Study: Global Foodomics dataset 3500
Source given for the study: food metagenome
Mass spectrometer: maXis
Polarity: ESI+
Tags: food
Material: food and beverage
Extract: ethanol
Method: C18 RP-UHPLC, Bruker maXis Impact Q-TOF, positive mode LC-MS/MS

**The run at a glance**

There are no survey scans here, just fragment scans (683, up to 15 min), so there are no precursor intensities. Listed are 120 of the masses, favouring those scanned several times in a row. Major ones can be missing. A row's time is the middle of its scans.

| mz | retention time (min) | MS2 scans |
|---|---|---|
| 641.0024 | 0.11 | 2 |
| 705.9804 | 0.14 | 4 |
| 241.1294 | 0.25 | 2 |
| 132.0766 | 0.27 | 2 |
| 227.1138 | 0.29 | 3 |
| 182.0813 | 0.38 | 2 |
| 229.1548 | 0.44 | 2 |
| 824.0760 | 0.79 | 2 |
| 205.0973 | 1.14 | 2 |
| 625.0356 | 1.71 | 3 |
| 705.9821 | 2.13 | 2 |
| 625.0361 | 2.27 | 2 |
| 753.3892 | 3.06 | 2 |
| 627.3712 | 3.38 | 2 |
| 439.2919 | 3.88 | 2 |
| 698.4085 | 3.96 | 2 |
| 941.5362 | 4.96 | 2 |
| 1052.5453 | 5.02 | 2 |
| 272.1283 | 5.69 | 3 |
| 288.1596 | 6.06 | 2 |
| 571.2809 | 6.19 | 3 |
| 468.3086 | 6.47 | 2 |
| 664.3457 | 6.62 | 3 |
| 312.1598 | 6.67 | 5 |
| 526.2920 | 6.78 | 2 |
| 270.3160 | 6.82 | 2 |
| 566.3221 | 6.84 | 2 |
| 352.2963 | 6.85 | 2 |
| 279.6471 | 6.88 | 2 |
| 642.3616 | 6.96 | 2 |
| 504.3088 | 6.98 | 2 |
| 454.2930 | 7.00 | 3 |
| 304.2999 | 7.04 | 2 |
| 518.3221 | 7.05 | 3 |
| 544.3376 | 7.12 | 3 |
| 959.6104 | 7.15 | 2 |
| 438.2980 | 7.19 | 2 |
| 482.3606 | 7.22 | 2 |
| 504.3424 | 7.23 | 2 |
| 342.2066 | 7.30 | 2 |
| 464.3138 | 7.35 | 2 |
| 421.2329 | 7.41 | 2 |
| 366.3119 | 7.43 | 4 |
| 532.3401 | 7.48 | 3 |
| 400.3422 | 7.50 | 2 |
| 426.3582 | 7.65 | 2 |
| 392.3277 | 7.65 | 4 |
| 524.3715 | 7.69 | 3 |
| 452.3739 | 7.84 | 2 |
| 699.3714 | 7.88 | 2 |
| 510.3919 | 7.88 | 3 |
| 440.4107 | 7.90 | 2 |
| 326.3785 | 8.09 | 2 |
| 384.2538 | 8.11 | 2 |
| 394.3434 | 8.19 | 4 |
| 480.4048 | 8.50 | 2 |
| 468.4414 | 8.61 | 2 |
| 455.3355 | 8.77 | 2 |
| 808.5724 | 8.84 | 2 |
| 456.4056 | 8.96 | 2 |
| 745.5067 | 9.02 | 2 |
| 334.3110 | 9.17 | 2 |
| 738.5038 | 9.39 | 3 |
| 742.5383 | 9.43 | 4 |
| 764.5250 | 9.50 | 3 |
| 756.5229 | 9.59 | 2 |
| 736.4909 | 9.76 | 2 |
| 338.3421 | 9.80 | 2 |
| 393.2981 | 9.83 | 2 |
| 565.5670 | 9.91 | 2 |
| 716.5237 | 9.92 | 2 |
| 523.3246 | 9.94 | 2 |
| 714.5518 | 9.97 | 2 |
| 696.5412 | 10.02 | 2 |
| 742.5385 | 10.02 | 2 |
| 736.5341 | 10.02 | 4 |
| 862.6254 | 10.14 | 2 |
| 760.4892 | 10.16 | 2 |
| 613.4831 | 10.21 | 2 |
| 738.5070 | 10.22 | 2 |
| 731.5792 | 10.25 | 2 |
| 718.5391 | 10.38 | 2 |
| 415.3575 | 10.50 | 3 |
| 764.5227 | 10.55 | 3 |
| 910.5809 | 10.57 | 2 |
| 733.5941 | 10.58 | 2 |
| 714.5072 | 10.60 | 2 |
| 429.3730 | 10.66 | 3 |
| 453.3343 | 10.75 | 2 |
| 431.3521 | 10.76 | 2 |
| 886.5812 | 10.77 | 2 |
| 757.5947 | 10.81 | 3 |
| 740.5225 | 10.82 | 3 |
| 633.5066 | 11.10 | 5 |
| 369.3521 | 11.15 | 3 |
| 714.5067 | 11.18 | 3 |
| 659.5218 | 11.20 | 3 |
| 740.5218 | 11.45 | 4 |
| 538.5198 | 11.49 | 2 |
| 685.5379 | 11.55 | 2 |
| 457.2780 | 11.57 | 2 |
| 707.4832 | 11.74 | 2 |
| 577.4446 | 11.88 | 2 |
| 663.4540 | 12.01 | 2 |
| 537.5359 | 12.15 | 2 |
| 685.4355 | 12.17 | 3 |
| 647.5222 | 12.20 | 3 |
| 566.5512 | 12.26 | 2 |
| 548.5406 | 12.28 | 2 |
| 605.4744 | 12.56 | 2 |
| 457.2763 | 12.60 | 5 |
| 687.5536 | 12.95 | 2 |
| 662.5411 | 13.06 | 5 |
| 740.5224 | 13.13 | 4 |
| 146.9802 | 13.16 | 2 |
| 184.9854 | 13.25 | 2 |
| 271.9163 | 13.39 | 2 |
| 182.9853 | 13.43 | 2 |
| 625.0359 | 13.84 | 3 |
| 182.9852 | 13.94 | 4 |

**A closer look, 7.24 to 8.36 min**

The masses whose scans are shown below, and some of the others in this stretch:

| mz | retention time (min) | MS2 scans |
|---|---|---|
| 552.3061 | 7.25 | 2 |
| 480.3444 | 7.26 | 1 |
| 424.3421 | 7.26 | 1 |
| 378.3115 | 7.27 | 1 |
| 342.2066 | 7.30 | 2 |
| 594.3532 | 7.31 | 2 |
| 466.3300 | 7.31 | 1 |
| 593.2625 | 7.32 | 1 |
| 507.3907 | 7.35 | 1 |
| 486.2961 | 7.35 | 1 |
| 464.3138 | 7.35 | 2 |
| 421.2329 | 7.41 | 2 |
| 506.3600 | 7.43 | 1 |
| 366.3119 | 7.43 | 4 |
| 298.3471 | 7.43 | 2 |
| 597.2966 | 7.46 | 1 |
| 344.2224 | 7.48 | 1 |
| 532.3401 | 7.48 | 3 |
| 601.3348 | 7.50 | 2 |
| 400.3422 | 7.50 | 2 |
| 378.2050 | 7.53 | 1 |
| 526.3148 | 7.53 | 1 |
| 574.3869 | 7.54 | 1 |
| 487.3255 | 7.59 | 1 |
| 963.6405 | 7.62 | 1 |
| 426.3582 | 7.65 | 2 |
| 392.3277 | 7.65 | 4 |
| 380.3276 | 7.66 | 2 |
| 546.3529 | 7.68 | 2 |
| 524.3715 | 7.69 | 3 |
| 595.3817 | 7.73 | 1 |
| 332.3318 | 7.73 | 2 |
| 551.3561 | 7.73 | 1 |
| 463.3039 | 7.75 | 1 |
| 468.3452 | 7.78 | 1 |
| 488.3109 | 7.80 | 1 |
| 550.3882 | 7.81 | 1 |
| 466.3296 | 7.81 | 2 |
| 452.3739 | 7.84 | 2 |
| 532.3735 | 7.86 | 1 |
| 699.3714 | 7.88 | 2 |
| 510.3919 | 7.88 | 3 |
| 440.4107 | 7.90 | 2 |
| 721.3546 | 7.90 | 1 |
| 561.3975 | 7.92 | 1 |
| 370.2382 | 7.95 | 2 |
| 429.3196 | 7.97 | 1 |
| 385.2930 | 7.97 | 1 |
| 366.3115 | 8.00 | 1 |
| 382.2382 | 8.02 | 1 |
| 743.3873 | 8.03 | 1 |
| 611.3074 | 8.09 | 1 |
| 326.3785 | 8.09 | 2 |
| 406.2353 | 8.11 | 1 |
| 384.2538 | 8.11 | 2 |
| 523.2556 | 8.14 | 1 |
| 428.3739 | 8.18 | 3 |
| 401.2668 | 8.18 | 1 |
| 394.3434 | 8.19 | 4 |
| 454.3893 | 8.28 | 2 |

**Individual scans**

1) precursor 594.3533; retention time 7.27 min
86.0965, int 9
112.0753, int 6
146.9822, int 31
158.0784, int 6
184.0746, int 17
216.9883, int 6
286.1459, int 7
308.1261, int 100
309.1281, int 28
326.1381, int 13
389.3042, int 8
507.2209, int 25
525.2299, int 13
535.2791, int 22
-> Likely formula C30H54NO7P ([M+Na]+, ion C30H54NNaO7P+). (p = 0.75). Likely class: Glycerophospholipids.
Peak assignments:
  86.0965 C5H12N+
  112.0753 C6H10NO+
  146.9822 C2H5NaO4P+
  158.0784 C5H13NNaO3+
  216.9883 C5H7NaO6P+
  389.3042 C25H41O3+
  535.2791 C27H45NaO7P+ loss of C3H9N

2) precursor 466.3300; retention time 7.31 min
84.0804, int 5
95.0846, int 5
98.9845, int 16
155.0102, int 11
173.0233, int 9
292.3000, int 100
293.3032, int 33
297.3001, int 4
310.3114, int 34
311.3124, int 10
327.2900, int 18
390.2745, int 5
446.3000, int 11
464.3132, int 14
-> Probably LPE O-18:1, C23H48NO6P, as [M+H]+. (p = 0.89).
Peak assignments:
  84.0804 C5H10N+
  95.0846 C7H11+
  98.9845 H4O4P+
  155.0102 C3H8O5P+
  292.3000 C20H38N+
  310.3114 C20H40NO+
  327.2900 C20H39O3+

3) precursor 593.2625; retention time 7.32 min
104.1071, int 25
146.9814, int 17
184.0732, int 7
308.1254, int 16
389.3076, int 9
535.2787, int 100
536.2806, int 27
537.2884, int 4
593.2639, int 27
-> The ion is C34H38N2NaO6+. A better scan would help confirm this. Much of the strong signal is not assigned to this ion.

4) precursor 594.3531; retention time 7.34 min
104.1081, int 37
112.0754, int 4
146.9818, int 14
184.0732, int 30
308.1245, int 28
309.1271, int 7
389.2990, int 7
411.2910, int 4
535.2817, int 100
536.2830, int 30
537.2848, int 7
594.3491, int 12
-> The ion is C30H54NNaO7P+.

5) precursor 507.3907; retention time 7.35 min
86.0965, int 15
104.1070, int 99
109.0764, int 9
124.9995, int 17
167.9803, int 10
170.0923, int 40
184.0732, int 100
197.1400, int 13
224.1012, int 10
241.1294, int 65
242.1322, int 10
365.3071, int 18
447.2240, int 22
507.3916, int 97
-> Low-mass fragments fit 170.0923 C7H12N3O2+, 109.0764 C6H9N2+, 104.1070 C5H14NO+, 86.0965 C5H12N+. Possible markers: 104.1070 (choline).

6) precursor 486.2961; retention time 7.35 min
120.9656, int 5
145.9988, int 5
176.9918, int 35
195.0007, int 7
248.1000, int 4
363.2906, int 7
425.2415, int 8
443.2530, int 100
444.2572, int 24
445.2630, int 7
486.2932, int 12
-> Probably LPE O-18:2, C23H46NO6P, as [M+Na]+. (p = 0.89).
Peak assignments:
  176.9918 C3H7NaO5P+
  425.2415 C21H39NaO5P+ loss of C2H7NO
  443.2530 C21H41NaO6P+ loss of C2H5N
  486.2932 C23H46NNaO6P+ precursor

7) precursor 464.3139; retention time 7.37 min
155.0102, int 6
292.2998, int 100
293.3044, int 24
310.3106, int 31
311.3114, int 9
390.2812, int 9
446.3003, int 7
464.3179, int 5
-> Comes out with scan 6, and together they fit one molecule, C23H46NO6P, as [M+Na]+ there and [M+H]+ here. [M+H]+ of LPE O-18:2, C23H46NO6P; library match, given at the level the spectrum supports. Double-bond position and branching are not determined. Compound class: ether lysophosphatidylethanolamine.
Peak assignments:
  155.0102 C3H8O5P+
  292.2998 C20H38N+
  310.3106 C20H40NO+
  464.3179 C23H47NO6P+ precursor

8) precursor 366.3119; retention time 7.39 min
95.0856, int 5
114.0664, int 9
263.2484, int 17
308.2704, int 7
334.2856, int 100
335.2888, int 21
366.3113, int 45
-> Likely formula C21H39N3O2 ([M+H]+, ion C21H40N3O2+). (p = 0.70).
Peak assignments:
  95.0856 C7H11+
  114.0664 C4H8N3O+
  263.2484 C17H31N2+
  308.2704 C18H34N3O+ loss of C3H6O
  334.2856 C20H36N3O+ loss of CH4O
  366.3113 C21H40N3O2+ precursor

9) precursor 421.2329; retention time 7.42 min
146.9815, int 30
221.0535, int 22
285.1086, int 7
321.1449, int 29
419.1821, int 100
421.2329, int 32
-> The ion is C18H39NaO7P+.

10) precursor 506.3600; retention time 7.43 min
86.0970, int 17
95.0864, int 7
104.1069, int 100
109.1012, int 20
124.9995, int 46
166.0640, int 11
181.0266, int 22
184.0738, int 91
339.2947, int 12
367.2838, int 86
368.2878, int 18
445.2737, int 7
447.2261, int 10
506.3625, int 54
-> Tentatively the lipid LPC O-18:2 (C26H52NO6P, [M+H]+). (p = 0.68).
Peak assignments:
  86.0970 C5H12N+
  95.0864 C7H11+
  104.1069 C5H14NO+
  109.1012 C8H13+
  124.9995 C2H6O4P+
  181.0266 C5H10O5P+
  184.0738 C5H15NO4P+
  506.3625 C26H53NO6P+ precursor

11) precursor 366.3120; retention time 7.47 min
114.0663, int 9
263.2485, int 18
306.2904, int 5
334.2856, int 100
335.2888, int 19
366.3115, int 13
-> Likely formula C21H39N3O2 ([M+H]+, ion C21H40N3O2+). (p = 0.70).
Peak assignments:
  114.0663 C4H8N3O+
  263.2485 C17H31N2+
  306.2904 C19H36N3+ loss of C2H4O2
  334.2856 C20H36N3O+ loss of CH4O
  366.3115 C21H40N3O2+ precursor

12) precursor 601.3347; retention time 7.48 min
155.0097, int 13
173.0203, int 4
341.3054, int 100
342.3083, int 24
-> Probably LPI 18:0, C27H53O12P, as [M+H]+. (p = 0.78).
Peak assignments:
  155.0097 C3H8O5P+
  173.0203 C3H10O6P+
  341.3054 C21H41O3+

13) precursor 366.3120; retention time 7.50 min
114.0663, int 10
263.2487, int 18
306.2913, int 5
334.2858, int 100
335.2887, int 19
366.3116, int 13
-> Likely formula C21H39N3O2 ([M+H]+, ion C21H40N3O2+). (p = 0.70).
Peak assignments:
  114.0663 C4H8N3O+
  263.2487 C17H31N2+
  306.2913 C19H36N3+ loss of C2H4O2
  334.2858 C20H36N3O+ loss of CH4O
  366.3116 C21H40N3O2+ precursor

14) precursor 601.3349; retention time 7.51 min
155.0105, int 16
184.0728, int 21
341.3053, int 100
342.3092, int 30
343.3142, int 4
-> Probably LPI 18:0, C27H53O12P, as [M+H]+. (p = 0.77).
Peak assignments:
  155.0105 C3H8O5P+
  341.3053 C21H41O3+

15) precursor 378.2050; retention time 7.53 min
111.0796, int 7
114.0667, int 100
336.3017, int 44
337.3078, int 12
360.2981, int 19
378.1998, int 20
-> Likely formula C22H29NO3 ([M+Na]+, ion C22H29NNaO3+). (p = 0.82). Likely class: Benzodioxoles. Another ion of the same compound would help confirm this.
Peak assignments:
  111.0796 C7H11O+
  378.1998 C22H29NNaO3+ precursor

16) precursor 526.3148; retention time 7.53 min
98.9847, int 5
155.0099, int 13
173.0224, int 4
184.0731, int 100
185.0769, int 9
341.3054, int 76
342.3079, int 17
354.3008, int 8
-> Tentatively the lipid LPS 18:0 (C24H48NO9P, [M+H]+). (p = 0.58).
Peak assignments:
  98.9847 H4O4P+
  155.0099 C3H8O5P+
  184.0731 C5H15NO4P+
  341.3054 C21H41O3+
  354.3008 C21H40NO3+

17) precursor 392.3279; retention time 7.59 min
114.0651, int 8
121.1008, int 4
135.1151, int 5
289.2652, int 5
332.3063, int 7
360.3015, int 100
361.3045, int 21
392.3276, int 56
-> Mass differences fit CH4O to 360.3015. Tentative formulas, best first: C23H42N3O2+, score 0.15.

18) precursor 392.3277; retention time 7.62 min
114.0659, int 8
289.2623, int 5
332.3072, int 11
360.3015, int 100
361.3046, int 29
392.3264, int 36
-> Mass differences fit CH4O to 360.3015, C2H4O2 to 332.3072. Low-mass fragments fit 114.0659 C4H8N3O+. Tentative formulas, best first: C23H42N3O2+, score 0.44.

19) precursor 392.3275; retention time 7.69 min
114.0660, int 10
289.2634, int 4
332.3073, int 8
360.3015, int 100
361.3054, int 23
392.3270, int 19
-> Mass differences fit CH4O to 360.3015. Low-mass fragments fit 114.0660 C4H8N3O+. Tentative formulas, best first: C23H42N3O2+, score 0.34.

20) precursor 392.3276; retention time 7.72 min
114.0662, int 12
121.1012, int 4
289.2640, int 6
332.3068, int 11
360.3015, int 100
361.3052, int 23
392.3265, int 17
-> Mass differences fit CH4O to 360.3015, C2H4O2 to 332.3068. Tentative formulas, best first: C23H42N3O2+, score 0.54. The first would be C23H41N3O2 as [M+H]+. Assuming C23H42N3O2+: fragments: 360.3015 C22H38N3O+, 332.3068 C21H38N3+, 289.2640 C19H33N2+, 121.1012 C9H13+, 114.0662 C4H8N3O+.

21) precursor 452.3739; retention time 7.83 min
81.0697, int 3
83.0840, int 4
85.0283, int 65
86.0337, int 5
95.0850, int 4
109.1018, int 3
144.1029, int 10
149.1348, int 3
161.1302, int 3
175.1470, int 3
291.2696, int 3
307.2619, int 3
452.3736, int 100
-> The ion is C27H50NO4+. (p = 0.98). Likely class: Fatty Acyls. A better scan would help confirm this.
Peak assignments:
  81.0697 C6H9+
  85.0283 C4H5O2+
  95.0850 C7H11+
  109.1018 C8H13+
  144.1029 C7H14NO2+
  452.3736 C27H50NO4+ precursor

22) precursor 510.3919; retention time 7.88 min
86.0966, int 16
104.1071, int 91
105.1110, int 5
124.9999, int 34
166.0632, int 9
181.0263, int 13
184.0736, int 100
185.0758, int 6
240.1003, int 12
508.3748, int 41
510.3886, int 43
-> Likely formula C26H56NO6P ([M+H]+, ion C26H57NO6P+). (p = 0.98). Likely class: Glycerophospholipids.
Peak assignments:
  86.0966 C5H12N+
  104.1071 C5H14NO+
  124.9999 C2H6O4P+
  166.0632 C5H13NO3P+
  181.0263 C5H10O5P+
  184.0736 C5H15NO4P+
  240.1003 C8H19NO5P+
  510.3886 C26H57NO6P+ precursor

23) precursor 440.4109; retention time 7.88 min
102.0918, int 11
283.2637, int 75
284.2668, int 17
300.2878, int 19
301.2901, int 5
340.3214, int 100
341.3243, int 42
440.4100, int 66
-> Likely formula C27H53NO3 ([M+H]+, ion C27H54NO3+). (p = 0.89). Likely class: Fatty Acyls. A better scan would help confirm this.
Ranked candidates for C27H53NO3 [M+H]+:
  CCCCCCCCCCCCCCCC(=O)OCCN1C(C)(C)CC(O)CC1(C)C (in silico) 19%
  other 81%
Peak assignments:
  102.0918 C5H12NO+
  283.2637 C18H35O2+
  340.3214 C21H42NO2+
  440.4100 C27H54NO3+ precursor

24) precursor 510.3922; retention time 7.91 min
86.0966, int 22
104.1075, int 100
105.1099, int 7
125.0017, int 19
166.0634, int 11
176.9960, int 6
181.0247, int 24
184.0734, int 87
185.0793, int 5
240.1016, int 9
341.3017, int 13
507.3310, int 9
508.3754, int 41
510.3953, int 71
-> Low-mass fragments fit 104.1075 C5H14NO+, 86.0966 C5H12N+. Possible markers: 104.1075 (choline). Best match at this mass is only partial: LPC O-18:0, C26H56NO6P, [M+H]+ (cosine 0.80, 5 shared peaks).

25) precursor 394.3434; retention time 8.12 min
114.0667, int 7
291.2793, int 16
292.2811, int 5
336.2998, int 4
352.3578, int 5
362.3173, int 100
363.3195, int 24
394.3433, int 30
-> Mass differences fit CH4O to 362.3173. Low-mass fragments fit 114.0667 C4H8N3O+. Tentative formulas, best first: C23H44N3O2+, score 0.28.

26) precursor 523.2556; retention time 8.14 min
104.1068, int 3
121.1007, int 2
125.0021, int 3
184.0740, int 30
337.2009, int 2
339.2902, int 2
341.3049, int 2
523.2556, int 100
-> Low-mass fragments fit 121.1007 C9H13+, 104.1068 C5H14NO+.

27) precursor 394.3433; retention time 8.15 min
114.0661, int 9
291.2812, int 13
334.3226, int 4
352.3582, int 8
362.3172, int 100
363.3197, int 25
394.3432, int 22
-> Mass differences fit CH4O to 362.3172. Low-mass fragments fit 114.0661 C4H8N3O+. Tentative formulas, best first: C23H44N3O2+, score 0.15.

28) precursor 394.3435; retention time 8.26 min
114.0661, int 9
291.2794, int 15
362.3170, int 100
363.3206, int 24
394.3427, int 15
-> Mass differences fit CH4O to 362.3170. Tentative formulas, best first: C23H44N3O2+, score 0.68. The first would be C23H43N3O2 as [M+H]+. Assuming C23H44N3O2+: fragment formulas: 362.3170 C22H40N3O+, 291.2794 C19H35N2+, 114.0661 C4H8N3O+.

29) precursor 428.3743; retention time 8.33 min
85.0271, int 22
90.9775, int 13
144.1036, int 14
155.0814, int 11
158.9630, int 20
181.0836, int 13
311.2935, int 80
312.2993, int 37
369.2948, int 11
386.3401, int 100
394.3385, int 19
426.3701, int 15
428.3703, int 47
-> Tentative composition C25H50NO4+. (p = 0.82).
Peak assignments:
  311.2935 C20H39O2+
  428.3703 C25H50NO4+ precursor

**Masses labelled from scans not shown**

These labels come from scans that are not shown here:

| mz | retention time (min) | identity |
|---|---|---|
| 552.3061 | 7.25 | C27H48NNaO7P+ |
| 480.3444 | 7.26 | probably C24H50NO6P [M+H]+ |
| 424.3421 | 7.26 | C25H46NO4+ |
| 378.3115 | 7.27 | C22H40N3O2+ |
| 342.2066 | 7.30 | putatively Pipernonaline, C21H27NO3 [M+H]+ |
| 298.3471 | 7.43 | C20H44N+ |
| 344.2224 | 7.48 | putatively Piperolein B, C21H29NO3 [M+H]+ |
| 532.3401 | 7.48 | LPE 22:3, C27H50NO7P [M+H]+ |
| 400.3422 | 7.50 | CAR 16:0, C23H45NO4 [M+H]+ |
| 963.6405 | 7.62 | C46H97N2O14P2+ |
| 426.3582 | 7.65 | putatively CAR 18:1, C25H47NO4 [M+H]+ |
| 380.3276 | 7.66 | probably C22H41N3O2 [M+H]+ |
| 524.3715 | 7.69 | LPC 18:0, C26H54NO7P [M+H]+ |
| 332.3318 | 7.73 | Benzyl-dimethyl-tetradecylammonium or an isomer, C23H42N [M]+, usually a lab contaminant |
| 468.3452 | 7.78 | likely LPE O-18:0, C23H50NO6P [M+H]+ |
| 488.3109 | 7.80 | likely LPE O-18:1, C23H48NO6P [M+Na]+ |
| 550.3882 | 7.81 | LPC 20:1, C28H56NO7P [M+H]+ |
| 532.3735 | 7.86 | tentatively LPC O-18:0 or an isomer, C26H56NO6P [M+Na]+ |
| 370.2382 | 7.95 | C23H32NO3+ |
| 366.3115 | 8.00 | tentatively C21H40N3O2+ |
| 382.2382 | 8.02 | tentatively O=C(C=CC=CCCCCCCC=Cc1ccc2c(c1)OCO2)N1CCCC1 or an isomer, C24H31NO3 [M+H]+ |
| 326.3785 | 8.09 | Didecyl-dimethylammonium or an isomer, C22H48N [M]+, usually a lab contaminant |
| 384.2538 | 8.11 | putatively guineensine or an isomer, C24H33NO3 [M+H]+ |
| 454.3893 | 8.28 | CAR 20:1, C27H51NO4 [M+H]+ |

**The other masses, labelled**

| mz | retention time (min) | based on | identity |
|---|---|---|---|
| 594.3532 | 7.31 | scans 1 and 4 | probably C30H54NO7P [M+Na]+ |
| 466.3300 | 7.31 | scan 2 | likely LPE O-18:1, C23H48NO6P [M+H]+ |
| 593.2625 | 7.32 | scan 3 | probably C34H38N2NaO6+ (the spectrum may be mixed) |
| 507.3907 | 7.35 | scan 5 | not assigned |
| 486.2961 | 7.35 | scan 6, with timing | probably [M+Na]+ of the molecule that gives 464.3138 (putatively LPE O-18:2) |
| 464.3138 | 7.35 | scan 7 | putatively LPE O-18:2, C23H46NO6P [M+H]+ |
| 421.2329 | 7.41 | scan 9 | probably C18H39NaO7P+ |
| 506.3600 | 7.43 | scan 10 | tentatively LPC O-18:2, C26H52NO6P [M+H]+ |
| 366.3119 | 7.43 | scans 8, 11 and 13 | probably C21H39N3O2 [M+H]+ |
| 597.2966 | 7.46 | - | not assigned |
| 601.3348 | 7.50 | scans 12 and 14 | likely LPI 18:0, C27H53O12P [M+H]+ |
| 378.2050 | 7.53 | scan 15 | probably C22H29NO3 [M+Na]+ |
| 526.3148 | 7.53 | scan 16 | tentatively LPS 18:0, C24H48NO9P [M+H]+ |
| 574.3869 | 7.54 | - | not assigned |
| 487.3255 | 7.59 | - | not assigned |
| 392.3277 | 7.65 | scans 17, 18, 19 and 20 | not assigned |
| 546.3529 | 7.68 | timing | probably [M+Na]+ of the molecule that gives 524.3715 (LPC 18:0) |
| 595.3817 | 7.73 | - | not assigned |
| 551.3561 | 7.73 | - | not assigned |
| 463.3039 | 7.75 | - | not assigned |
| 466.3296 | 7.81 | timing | probably [M+H]+ of the molecule that gives 488.3109 (likely LPE O-18:1) |
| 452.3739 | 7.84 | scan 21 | probably C27H50NO4+ |
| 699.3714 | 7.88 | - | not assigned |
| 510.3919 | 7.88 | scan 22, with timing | probably [M+H]+ of the molecule that gives 532.3735 (tentatively LPC O-18:0 or an isomer) |
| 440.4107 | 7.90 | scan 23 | probably C27H53NO3 [M+H]+ |
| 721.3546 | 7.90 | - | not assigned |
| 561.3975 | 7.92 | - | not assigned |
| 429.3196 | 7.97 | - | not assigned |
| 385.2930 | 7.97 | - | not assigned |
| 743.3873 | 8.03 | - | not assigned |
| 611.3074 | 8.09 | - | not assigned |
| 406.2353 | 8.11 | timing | probably [M+Na]+ of the molecule that gives 384.2538 (putatively guineensine or an isomer) |
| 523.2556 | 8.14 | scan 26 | not assigned |
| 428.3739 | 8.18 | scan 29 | tentatively C25H50NO4+ |
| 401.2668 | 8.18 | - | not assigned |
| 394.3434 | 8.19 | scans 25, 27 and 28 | not assigned |

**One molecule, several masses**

- At 7.35 min, 2 masses probably come from one molecule, putatively LPE O-18:2 (C23H46NO6P): 464.3138 [M+H]+ and 486.2961 [M+Na]+.
- At 7.69 min, 2 masses probably come from one molecule, LPC 18:0 (C26H54NO7P): 524.3715 [M+H]+ and 546.3529 [M+Na]+.
- At 7.80 min, 2 masses probably come from one molecule, likely LPE O-18:1 (C23H48NO6P): 488.3109 [M+Na]+ and 466.3296 [M+H]+.
- At 7.86 min, 2 masses probably come from one molecule, tentatively LPC O-18:0 or an isomer (C26H56NO6P): 532.3735 [M+Na]+ and 510.3919 [M+H]+.
- At 8.11 min, 2 masses probably come from one molecule, putatively guineensine or an isomer (C24H33NO3): 384.2538 [M+H]+ and 406.2353 [M+Na]+.